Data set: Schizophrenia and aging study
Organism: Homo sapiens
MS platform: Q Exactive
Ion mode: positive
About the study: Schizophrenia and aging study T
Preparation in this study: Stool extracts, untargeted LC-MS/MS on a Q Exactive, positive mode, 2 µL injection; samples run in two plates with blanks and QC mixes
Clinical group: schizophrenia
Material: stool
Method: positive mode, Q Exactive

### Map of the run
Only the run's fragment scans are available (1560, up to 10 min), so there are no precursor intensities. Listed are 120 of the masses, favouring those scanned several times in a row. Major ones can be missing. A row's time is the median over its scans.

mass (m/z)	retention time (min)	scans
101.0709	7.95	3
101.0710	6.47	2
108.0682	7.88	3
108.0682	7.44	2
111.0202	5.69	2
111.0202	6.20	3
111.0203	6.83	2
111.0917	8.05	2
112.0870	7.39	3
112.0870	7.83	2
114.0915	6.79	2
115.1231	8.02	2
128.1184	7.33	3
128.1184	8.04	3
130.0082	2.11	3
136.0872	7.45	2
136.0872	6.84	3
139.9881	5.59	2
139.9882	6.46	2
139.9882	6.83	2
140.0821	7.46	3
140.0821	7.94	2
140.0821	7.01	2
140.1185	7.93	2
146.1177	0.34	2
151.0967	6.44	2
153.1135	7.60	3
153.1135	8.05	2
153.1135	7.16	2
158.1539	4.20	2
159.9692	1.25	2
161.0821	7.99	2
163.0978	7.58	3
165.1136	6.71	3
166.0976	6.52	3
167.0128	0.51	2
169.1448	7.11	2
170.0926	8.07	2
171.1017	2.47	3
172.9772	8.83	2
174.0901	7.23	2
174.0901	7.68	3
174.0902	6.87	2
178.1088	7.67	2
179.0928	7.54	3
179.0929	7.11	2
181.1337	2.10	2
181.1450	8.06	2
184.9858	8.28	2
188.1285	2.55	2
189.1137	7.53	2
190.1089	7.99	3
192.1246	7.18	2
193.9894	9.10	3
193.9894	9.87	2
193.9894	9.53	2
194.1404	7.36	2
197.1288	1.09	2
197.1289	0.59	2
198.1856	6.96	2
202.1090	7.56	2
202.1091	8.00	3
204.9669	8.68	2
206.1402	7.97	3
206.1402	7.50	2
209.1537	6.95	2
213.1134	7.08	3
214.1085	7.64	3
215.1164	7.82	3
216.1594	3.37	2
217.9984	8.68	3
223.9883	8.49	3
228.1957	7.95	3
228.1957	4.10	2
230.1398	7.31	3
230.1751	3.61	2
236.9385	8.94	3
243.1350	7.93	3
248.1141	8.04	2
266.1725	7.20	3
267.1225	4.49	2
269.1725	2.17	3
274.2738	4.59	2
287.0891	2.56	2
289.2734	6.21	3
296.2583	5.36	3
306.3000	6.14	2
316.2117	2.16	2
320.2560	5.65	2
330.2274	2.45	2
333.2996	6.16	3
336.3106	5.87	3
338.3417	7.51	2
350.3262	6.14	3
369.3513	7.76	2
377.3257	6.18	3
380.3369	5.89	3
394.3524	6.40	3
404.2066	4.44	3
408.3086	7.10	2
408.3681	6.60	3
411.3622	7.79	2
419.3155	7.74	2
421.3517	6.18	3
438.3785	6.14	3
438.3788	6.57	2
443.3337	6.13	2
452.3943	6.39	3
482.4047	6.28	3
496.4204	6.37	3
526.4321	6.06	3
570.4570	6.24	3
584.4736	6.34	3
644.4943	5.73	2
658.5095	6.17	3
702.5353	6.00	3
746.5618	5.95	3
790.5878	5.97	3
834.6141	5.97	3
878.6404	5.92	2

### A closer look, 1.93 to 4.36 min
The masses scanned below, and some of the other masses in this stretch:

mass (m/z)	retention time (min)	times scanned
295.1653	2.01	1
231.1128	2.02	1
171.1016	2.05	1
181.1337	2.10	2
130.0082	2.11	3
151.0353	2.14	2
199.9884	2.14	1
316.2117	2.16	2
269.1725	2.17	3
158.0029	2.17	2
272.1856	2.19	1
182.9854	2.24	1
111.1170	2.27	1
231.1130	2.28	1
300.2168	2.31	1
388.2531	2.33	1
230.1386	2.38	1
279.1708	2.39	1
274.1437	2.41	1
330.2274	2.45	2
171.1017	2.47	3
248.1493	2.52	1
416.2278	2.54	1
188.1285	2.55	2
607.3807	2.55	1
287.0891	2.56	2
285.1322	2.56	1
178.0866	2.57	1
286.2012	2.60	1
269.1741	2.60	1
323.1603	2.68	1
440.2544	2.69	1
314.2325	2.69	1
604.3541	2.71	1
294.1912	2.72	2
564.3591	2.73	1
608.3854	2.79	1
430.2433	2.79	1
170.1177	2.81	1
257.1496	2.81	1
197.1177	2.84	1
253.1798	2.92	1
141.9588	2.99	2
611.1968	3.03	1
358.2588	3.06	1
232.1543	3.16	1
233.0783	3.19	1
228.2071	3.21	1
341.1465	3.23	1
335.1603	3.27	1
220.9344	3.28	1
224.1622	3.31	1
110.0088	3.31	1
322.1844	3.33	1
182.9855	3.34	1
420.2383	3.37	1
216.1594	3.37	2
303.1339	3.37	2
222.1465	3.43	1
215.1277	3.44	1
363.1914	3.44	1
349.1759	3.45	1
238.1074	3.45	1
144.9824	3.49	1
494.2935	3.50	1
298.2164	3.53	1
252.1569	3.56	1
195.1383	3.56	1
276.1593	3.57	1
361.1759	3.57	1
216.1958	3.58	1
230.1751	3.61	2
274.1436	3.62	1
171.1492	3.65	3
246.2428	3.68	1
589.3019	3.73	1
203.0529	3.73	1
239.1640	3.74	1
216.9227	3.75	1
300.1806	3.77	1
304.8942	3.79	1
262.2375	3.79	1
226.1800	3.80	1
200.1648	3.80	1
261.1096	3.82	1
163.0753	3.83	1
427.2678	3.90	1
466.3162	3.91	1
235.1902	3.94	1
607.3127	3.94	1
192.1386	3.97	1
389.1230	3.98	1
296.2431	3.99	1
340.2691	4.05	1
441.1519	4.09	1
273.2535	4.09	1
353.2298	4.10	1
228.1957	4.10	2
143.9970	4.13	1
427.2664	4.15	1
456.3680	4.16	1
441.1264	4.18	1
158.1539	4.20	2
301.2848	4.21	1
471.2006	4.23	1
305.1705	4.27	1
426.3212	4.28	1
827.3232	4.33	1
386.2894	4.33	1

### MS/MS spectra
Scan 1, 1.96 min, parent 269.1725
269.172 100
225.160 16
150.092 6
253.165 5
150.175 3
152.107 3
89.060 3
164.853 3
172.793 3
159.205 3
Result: Low-mass fragments fit 89.060 C4H9O2+. Often a marker: 89.060 (polyethylene glycol unit); isomers are possible.

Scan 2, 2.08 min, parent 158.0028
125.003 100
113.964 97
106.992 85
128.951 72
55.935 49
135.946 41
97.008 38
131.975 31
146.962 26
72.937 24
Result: Likely iron adduct ion: FeC5H10O2+. A better scan would help confirm this.

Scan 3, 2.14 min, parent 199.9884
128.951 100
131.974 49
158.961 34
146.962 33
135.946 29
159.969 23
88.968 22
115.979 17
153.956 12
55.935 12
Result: Reads as inorganic or metal-containing ion.

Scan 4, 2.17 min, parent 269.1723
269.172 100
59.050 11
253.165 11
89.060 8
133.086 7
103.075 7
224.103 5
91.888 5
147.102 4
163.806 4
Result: Best ion formula, uncertain: C13H26NaO4+. Another ion of the same compound would help confirm this.

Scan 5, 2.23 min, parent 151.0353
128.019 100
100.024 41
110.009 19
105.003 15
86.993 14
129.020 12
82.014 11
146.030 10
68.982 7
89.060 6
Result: Likely magnesium adduct ion: MgC5H7N2O2+.

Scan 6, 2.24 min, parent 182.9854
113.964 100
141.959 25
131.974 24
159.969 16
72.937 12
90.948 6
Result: Reads as inorganic or metal-containing ion.

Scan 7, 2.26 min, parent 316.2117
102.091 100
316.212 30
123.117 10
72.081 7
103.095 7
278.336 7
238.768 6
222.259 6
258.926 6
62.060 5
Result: Ion C16H30NO5+, likely [M+H]+ of C16H29NO5; structure open.
Fragment ions:
62.060: C2H8NO+
72.081: C4H10N+
102.091: C5H12NO+
123.117: C9H15+
316.212: precursor

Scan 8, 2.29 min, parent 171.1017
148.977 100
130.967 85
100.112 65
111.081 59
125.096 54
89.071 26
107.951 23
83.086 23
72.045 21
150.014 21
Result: Ion C9H15O3+, likely [M+H]+ of C9H14O3; structure open. Much of the strong signal is not assigned to this ion.

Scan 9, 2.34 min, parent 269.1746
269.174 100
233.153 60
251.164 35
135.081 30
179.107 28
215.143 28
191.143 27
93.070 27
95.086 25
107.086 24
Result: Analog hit: Verrucarol | CC1=CC2OC3CC(O)C(C)(C2(CO)CC1)C31CO1 | [M+H]+ | delta +2.0157 | +H2. 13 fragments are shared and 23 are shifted. That gives C15H24O4 ([M+H]+). Likely change: two more hydrogens (a reduced form). The formula is firmer than the structure.
Fragment ions:
93.070: C7H9+
95.086: C7H11+
107.086: C8H11+
135.081: C9H11O+
191.143: C13H19O+ (loss of C2H6O3)
215.143: C15H19O+ (loss of 3 H2O)
233.153: C15H21O2+ (loss of 2 H2O)
251.164: C15H23O3+ (loss of H2O)
269.174: precursor

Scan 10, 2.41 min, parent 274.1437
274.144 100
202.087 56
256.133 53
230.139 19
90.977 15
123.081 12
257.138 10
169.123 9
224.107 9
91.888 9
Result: The ion is C16H20NO3+.
Ranked candidates for C16H21NO4 [M+H-H2O]+:
Edulinine, COc1c(CC(O)C(C)(C)O)c(=O)n(C)c2ccccc12, p=13%
none of these, p=87%
Fragment ions:
123.081: C8H11O+
169.123: C10H17O2+
202.087: C12H12NO2+ (loss of C4H8O)
224.107: C15H14NO+
256.133: C16H18NO2+ (loss of H2O)
274.144: precursor

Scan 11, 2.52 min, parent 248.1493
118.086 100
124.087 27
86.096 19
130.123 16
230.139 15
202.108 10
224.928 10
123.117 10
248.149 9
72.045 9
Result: Ion C11H22NO5+, likely [M+H]+ of C11H21NO5; structure open. Class: Carboxylic acids and derivatives.
Ranked candidates for C11H21NO5 [M+H]+:
CCOC(=O)CCNC(=O)C(O)C(C)(C)CO, p=41%
none of these, p=59%
Fragment ions:
72.045: C3H6NO+
86.096: C5H12N+
118.086: C5H12NO2+
123.117: C9H15+
130.123: C7H16NO+
202.108: C9H16NO4+ (loss of C2H6O)
230.139: C11H20NO4+ (loss of H2O)
248.149: precursor

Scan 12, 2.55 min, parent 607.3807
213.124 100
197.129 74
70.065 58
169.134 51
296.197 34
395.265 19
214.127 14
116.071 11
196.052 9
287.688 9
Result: Tentatively CC(C)C(NC(=O)C1CCCN1)C(=O)NC(C(=O)NC(C(=O)N1CCCC1C(=O)N1CCCC1C(=O)O)C(C)C)C(C)C or a related isomer (C30H50N6O7, [M+H]+). Class: Polypeptides.
Fragment ions:
70.065: C4H8N+
116.071: C5H10NO2+
169.134: C9H17N2O+
197.129: C10H17N2O2+
213.124: C10H17N2O3+
296.197: C15H26N3O3+
395.265: C20H35N4O4+

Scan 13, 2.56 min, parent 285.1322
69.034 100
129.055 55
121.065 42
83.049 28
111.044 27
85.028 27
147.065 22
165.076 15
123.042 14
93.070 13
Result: Ion C14H21O6+, likely [M+H]+ of C14H20O6; structure open.
Ranked candidates for C14H20O6 [M+H]+:
Cc1ccc(C2OCC(O)C(C(O)C(O)CO)O2)cc1, p=11%
Cc1ccc(C2OC(CO)C(O)C(C(O)CO)O2)cc1, p=9%
OCC(O)C1OCc2ccccc2COC1C(O)CO, p=6%
none of these, p=74%
Fragment ions:
69.034: C4H5O+
83.049: C5H7O+
85.028: C4H5O2+
93.070: C7H9+
111.044: C6H7O2+
121.065: C8H9O+
129.055: C6H9O3+
147.065: C6H11O4+
165.076: C6H13O5+

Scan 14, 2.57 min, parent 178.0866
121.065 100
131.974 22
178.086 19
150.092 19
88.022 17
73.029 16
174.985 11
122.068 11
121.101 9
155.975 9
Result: Best ion formula, uncertain: C10H12NO2+.
Fragment ions:
73.029: C3H5O2+
121.065: C8H9O+ (loss of C2H3NO)
150.092: C9H12NO+ (loss of CO)
178.086: precursor

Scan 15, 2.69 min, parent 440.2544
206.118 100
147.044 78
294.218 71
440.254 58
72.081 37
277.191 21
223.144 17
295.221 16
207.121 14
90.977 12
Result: Level 3: related to the [M+H]+ ion of Dicoumaroyl Spermidine, O=C(C=Cc1ccc(O)cc1)NCCCCNCCCNC(=O)C=Cc1ccc(O)cc1, with +H2 (+2.0157 Da). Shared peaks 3, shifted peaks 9. Likely C25H33N3O4, observed as [M+H]+. Treat the relationship as a lead only.
Fragment ions:
72.081: C4H10N+
147.044: C9H7O2+
206.118: C12H16NO2+
223.144: C12H19N2O2+
277.191: C16H25N2O2+
294.218: C16H28N3O2+
440.254: precursor

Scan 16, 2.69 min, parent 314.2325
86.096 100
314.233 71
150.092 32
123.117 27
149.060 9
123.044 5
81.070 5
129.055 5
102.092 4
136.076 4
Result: The ion is C17H32NO4+.
Fragment ions:
81.070: C6H9+
86.096: C5H12N+
102.092: C5H12NO+
123.044: C7H7O2+
123.117: C9H15+
129.055: C6H9O3+
136.076: C8H10NO+
149.060: C9H9O2+
150.092: C9H12NO+
314.233: precursor

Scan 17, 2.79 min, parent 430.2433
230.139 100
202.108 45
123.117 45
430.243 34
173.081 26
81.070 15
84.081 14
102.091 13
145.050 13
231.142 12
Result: Ion C21H36NO8+, likely [M+H]+ of C21H35NO8; structure open.
Ranked candidates for C21H35NO8 [M+H]+:
CCOC(=O)CCC(=O)OCCN1C(C)(C)CC(OC(=O)CCC(=O)O)CC1(C)C (in silico), p=20%
none of these, p=80%
Fragment ions:
81.070: C6H9+
84.081: C5H10N+
102.091: C5H12NO+
123.117: C9H15+
145.050: C6H9O4+
173.081: C8H13O4+
202.108: C9H16NO4+
230.139: C11H20NO4+
430.243: precursor

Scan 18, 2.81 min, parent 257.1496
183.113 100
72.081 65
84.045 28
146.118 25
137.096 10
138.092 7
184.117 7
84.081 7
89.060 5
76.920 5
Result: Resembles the [M+H]+ spectrum of Pyroglutamylvaline (CC(C)C(NC(=O)C1CCC(=O)N1)C(=O)O, m/z 229.1183); the precursor differs by +C2H4. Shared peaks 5, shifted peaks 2. Ion C12H21N2O4+, neutral C12H20N2O4. The formula is firmer than the structure.
Fragment ions:
72.081: C4H10N+
84.045: C4H6NO+
84.081: C5H10N+
138.092: C8H12NO+
146.118: C7H16NO2+
183.113: C9H15N2O2+ (loss of C3H6O2)

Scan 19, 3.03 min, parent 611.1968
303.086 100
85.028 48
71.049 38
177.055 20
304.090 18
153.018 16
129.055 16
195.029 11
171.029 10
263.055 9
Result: Neohesperidin, COc1ccc(C2CC(=O)c3c(O)cc(OC4OC(CO)C(O)C(O)C4OC4OC(C)C(O)C(O)C4O)cc3O2)cc1O or a close isomer (C28H34O15, [M+H]+). Class: Flavonoids.
Fragment ions:
71.049: C4H7O+
85.028: C4H5O2+
129.055: C6H9O3+
153.018: C7H5O4+
171.029: C7H7O5+
177.055: C10H9O3+
195.029: C9H7O5+
263.055: C13H11O6+
303.086: C16H15O6+

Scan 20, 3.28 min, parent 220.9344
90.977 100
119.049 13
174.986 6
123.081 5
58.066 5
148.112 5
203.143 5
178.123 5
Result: Reads as inorganic or metal-containing ion. A better scan would help confirm this.

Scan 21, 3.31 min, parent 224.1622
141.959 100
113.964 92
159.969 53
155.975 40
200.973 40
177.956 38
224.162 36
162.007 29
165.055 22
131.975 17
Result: Reads as inorganic or metal-containing ion. A better scan would help confirm this.

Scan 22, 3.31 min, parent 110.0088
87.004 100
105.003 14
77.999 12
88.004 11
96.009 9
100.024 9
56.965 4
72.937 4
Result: Likely magnesium adduct ion: MgC3H4NO2+.

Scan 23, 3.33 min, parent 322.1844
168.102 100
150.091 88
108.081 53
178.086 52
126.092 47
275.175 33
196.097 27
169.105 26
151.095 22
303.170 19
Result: Low-mass fragments fit 150.091 C9H12NO+, 126.092 C7H12NO+, 108.081 C7H10N+.

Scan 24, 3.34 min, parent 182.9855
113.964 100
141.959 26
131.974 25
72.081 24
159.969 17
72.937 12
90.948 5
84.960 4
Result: Reads as inorganic or metal-containing ion.

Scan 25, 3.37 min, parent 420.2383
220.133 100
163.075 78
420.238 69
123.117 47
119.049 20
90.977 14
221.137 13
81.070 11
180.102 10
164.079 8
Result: Ion C23H34NO6+, likely [M+H]+ of C23H33NO6; structure open. Class: Benzene and substituted derivatives.
Ranked candidates for C23H33NO6 [M+H]+:
Cc1ccc(C(=O)OCCN2C(C)(C)CC(OC(=O)CCC(=O)O)CC2(C)C)cc1 (in silico), p=16%
none of these, p=84%
Fragment ions:
81.070: C6H9+
119.049: C8H7O+
123.117: C9H15+
163.075: C10H11O2+
180.102: C10H14NO2+
220.133: C13H18NO2+
420.238: precursor

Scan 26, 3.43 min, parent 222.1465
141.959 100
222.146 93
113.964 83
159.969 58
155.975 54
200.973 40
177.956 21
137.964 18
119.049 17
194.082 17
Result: The ion is C11H21NNaO2+. Another ion of the same compound would help confirm this. Much of the strong signal is not assigned to this ion.

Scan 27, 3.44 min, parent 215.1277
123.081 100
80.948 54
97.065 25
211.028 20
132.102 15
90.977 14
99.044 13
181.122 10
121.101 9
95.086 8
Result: Ion C11H19O4+, likely [M+H]+ of C11H18O4; structure open.
Ranked candidates for C11H18O4 [M+H]+:
COC1OC2(C)CC3CCCCC31OO2, p=13%
none of these, p=87%
Fragment ions:
95.086: C7H11+
97.065: C6H9O+
99.044: C5H7O2+
121.101: C9H13+ (loss of C2H6O4)
123.081: C8H11O+ (loss of C3H8O3)

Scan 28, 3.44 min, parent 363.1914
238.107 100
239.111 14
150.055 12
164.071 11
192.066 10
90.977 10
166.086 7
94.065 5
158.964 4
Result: Best ion formula, uncertain: C19H27N2O5+.
Fragment ions:
94.065: C6H8N+
150.055: C8H8NO2+
164.071: C9H10NO2+
166.086: C9H12NO2+
192.066: C10H10NO3+
238.107: C12H16NO4+

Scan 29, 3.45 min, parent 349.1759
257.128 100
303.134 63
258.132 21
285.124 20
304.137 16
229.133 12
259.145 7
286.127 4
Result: Ion C18H25N2O5+, likely [M+H]+ of C18H24N2O5; structure open.
Fragment ions:
229.133: C14H17N2O+
257.128: C15H17N2O2+ (loss of C3H8O3)
259.145: C15H19N2O2+ (loss of C3H6O3)
285.124: C16H17N2O3+
303.134: C16H19N2O4+ (loss of C2H6O)

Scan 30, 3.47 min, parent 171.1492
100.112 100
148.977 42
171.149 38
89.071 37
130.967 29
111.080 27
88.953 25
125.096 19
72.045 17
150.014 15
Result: Best ion formula, uncertain: C9H19N2O+.
Fragment ions:
72.045: C3H6NO+ (loss of C6H13N)
89.071: C3H9N2O+ (loss of C6H10)
100.112: C6H14N+ (loss of C3H5NO)
111.080: C7H11O+ (loss of C2H8N2)
125.096: C8H13O+ (loss of CH6N2)
171.149: precursor

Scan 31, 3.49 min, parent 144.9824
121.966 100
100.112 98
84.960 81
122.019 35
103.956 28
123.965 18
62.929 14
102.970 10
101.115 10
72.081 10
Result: Reads as inorganic or metal-containing ion.

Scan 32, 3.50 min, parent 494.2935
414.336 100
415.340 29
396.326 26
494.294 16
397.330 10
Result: Ion C27H44NO5S+, likely [M+H]+ of C27H43NO5S; structure open.
Fragment ions:
396.326: C27H42NO+ (loss of H2O4S)
414.336: C27H44NO2+ (loss of SO3)
494.294: precursor

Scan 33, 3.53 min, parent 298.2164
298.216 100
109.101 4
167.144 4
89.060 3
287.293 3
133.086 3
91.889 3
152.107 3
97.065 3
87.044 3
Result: Best ion formula, uncertain: C20H28NO+.

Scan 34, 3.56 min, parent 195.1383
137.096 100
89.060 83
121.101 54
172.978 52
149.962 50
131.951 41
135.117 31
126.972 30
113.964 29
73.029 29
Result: Ion C12H19O2+, likely [M+H]+ of C12H18O2; structure open.
Fragment ions:
73.029: C3H5O2+
121.101: C9H13+ (loss of C3H6O2)
135.117: C10H15+ (loss of C2H4O2)
137.096: C9H13O+ (loss of C3H6O)

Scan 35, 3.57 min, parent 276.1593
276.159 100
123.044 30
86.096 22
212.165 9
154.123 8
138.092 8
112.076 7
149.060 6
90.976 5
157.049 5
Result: Ion C16H22NO3+, likely [M+H]+ of C16H21NO3; structure open.
Ranked candidates for C16H21NO3 [M+H]+:
O=C(C=CCCc1ccc(O)c(O)c1)N1CCCCC1 (in silico), p=21%
none of these, p=79%
Fragment ions:
86.096: C5H12N+
112.076: C6H10NO+
123.044: C7H7O2+
138.092: C8H12NO+
149.060: C9H9O2+
154.123: C9H16NO+
276.159: precursor

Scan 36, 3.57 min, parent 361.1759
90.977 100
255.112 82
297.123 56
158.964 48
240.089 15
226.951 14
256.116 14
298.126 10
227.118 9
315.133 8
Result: Best ion formula, uncertain: C19H25N2O5+.

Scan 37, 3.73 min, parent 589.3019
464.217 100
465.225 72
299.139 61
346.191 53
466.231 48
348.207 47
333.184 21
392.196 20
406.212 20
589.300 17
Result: Ion C33H41N4O6+, likely [M+H]+ of C33H40N4O6; structure open. Class: Tetrapyrroles and derivatives.
Fragment ions:
299.139: C17H19N2O3+
346.191: C22H24N3O+
348.207: C22H26N3O+
392.196: C23H26N3O3+
406.212: C24H28N3O3+
464.217: C26H30N3O5+
465.225: C26H31N3O5+•
589.300: precursor

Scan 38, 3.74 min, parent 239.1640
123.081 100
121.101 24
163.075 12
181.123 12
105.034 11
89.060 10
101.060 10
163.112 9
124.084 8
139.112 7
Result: The ion is C14H23O3+.
Fragment ions:
101.060: C5H9O2+
105.034: C7H5O+
121.101: C9H13+
123.081: C8H11O+
139.112: C9H15O+
163.112: C11H15O+ (loss of C3H8O2)
181.123: C11H17O2+ (loss of C3H6O)

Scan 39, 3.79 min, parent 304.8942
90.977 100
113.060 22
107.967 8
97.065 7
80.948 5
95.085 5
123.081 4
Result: Reads as inorganic or metal-containing ion.

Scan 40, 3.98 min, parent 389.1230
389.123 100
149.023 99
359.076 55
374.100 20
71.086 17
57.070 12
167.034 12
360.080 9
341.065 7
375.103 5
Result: Ion C20H21O8+, likely [M+H]+ of C20H20O8; structure open. Class: Flavonoids.
Fragment ions:
57.070: C4H9+
71.086: C5H11+
149.023: C8H5O3+
167.034: C8H7O4+
341.065: C18H13O7+
359.076: C18H15O8+ (loss of C2H6)
374.100: C19H18O8+•
389.123: precursor

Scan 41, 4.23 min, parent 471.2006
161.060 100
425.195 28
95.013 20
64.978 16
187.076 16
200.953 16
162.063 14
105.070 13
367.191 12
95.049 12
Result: [M+H]+ of C26H30O8, probably Limonin, CC1(C)OC2CC(=O)OCC23C1CC(=O)C1(C)C3CCC2(C)C(c3ccoc3)OC(=O)C3OC321.
Ranked candidates for C26H30O8 [M+H]+:
Limonin, CC1(C)OC2CC(=O)OCC23C1CC(=O)C1(C)C3CCC2(C)C(c3ccoc3)OC(=O)C3OC321, p=80%
CC1(C)OC2CCC(=O)OC23C1CC(=O)C1(C)C3CCC2(C)C(c3ccoc3)OC(=O)C3OC321, p=5%
none of these, p=15%
Fragment ions:
95.013: C5H3O2+
95.049: C6H7O+
105.070: C8H9+
161.060: C10H9O2+
187.076: C12H11O2+
367.191: C23H27O4+
425.195: C25H29O6+ (loss of CH2O2)

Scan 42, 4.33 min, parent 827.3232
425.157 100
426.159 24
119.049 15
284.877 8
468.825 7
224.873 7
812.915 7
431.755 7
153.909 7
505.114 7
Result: Ion C44H52NaO14+, likely [2M+Na]+ of C22H26O7; structure open. Another ion of the same compound would help confirm this.
Fragment ions:
119.049: C8H7O+
425.157: C22H26NaO7+
505.114: C27H21O10+

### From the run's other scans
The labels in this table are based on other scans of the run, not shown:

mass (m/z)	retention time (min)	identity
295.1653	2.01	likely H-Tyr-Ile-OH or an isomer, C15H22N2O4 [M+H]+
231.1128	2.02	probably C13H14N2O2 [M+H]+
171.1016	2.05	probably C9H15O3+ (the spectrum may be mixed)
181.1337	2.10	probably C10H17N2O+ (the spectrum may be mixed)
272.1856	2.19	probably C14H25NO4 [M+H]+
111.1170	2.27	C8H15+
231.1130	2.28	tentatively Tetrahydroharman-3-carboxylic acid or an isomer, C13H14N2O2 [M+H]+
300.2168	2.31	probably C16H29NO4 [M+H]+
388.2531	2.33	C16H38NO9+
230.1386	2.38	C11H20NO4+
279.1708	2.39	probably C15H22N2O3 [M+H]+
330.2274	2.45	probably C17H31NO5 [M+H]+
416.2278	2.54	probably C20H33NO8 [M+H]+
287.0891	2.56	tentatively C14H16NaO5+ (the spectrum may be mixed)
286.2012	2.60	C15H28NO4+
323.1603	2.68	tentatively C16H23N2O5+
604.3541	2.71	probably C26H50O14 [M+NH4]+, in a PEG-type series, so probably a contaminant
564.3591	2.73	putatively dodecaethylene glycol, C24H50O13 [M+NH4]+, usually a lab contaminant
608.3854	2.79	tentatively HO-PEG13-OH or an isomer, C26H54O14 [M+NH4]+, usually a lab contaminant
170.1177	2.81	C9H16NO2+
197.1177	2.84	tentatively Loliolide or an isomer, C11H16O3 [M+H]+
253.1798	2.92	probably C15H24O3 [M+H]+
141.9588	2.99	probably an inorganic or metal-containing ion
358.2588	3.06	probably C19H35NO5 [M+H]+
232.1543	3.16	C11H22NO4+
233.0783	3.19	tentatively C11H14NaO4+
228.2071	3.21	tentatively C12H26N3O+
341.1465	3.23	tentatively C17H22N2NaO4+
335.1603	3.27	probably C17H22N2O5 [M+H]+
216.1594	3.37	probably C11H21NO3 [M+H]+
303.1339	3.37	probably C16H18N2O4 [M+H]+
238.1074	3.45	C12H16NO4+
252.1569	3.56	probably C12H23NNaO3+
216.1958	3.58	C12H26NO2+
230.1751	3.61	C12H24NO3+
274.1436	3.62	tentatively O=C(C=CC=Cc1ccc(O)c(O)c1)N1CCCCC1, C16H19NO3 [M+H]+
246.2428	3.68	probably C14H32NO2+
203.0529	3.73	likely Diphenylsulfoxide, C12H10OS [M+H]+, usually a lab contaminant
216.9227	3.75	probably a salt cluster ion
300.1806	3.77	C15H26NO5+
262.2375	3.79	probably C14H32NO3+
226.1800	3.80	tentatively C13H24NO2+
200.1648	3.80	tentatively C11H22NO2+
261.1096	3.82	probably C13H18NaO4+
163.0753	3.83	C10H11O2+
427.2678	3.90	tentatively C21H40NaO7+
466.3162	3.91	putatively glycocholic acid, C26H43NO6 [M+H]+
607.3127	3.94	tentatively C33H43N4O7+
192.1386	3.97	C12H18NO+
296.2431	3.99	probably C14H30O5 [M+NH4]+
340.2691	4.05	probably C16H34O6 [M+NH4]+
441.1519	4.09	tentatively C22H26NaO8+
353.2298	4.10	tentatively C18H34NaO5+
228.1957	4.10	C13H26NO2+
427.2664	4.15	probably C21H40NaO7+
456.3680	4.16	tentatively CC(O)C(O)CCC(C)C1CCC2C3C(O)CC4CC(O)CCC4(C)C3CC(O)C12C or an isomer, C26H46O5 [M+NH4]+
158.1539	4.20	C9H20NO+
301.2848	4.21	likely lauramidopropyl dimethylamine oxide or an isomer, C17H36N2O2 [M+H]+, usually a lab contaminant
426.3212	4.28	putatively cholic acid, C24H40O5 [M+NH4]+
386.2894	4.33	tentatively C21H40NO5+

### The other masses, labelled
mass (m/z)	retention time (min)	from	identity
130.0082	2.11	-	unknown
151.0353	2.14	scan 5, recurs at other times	probably a magnesium adduct ion (perhaps background, or a peak's tail)
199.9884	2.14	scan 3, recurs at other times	probably an inorganic or metal-containing ion (perhaps background, or a peak's tail)
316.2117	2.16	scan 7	probably C16H29NO5 [M+H]+
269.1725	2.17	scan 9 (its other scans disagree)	probably C15H24O4 [M+H]+
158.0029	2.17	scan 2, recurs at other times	probably an iron adduct ion (perhaps background, or a peak's tail)
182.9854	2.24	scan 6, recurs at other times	probably an inorganic or metal-containing ion (perhaps background, or a peak's tail)
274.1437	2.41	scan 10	C16H20NO3+
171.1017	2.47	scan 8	probably C9H14O3 [M+H]+ (the spectrum may be mixed)
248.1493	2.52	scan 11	probably C11H21NO5 [M+H]+
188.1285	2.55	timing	probably [M+NH4]+ of the molecule that gives 171.1017 (C9H14O3)
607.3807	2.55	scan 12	tentatively CC(C)C(NC(=O)C1CCCN1)C(=O)NC(C(=O)NC(C(=O)N1CCCC1C(=O)N1CCCC1C(=O)O)C(C)C)C(C)C or an isomer, C30H50N6O7 [M+H]+
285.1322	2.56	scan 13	probably C14H20O6 [M+H]+
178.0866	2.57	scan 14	tentatively C10H12NO2+
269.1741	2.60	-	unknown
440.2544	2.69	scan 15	probably C25H33N3O4 [M+H]+
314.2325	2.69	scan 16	C17H32NO4+
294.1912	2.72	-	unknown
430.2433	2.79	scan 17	probably C21H35NO8 [M+H]+
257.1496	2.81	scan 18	probably C12H20N2O4 [M+H]+
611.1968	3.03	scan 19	Neohesperidin or an isomer, C28H34O15 [M+H]+
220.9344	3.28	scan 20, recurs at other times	probably an inorganic or metal-containing ion (perhaps background, or a peak's tail)
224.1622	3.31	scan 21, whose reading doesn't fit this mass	unknown
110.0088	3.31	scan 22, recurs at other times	probably a magnesium adduct ion (perhaps background, or a peak's tail)
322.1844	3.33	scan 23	unknown
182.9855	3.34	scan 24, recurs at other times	probably an inorganic or metal-containing ion (perhaps background, or a peak's tail)
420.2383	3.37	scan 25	probably C23H33NO6 [M+H]+
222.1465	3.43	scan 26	probably C11H21NNaO2+ (the spectrum may be mixed)
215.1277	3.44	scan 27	probably C11H18O4 [M+H]+
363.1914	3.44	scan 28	tentatively C19H27N2O5+
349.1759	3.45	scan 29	probably C18H24N2O5 [M+H]+
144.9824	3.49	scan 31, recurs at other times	probably an inorganic or metal-containing ion (perhaps background, or a peak's tail)
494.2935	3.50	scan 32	probably C27H43NO5S [M+H]+
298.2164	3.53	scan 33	tentatively C20H28NO+
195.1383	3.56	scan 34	probably C12H18O2 [M+H]+
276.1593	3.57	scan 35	probably C16H21NO3 [M+H]+
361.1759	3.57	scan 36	tentatively C19H25N2O5+
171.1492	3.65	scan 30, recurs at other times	tentatively C9H19N2O+ (perhaps background, or a peak's tail)
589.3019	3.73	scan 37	probably C33H40N4O6 [M+H]+
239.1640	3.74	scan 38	C14H23O3+
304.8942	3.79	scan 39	probably an inorganic or metal-containing ion
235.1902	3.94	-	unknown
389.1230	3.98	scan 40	probably C20H20O8 [M+H]+
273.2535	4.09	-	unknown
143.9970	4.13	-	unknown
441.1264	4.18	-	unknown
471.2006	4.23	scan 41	likely Limonin, C26H30O8 [M+H]+
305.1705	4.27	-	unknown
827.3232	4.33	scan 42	probably C22H26O7 [2M+Na]+

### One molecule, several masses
- At 2.47 min, 2 masses probably come from one molecule, C9H14O3: 171.1017 [M+H]+ and 188.1285 [M+NH4]+.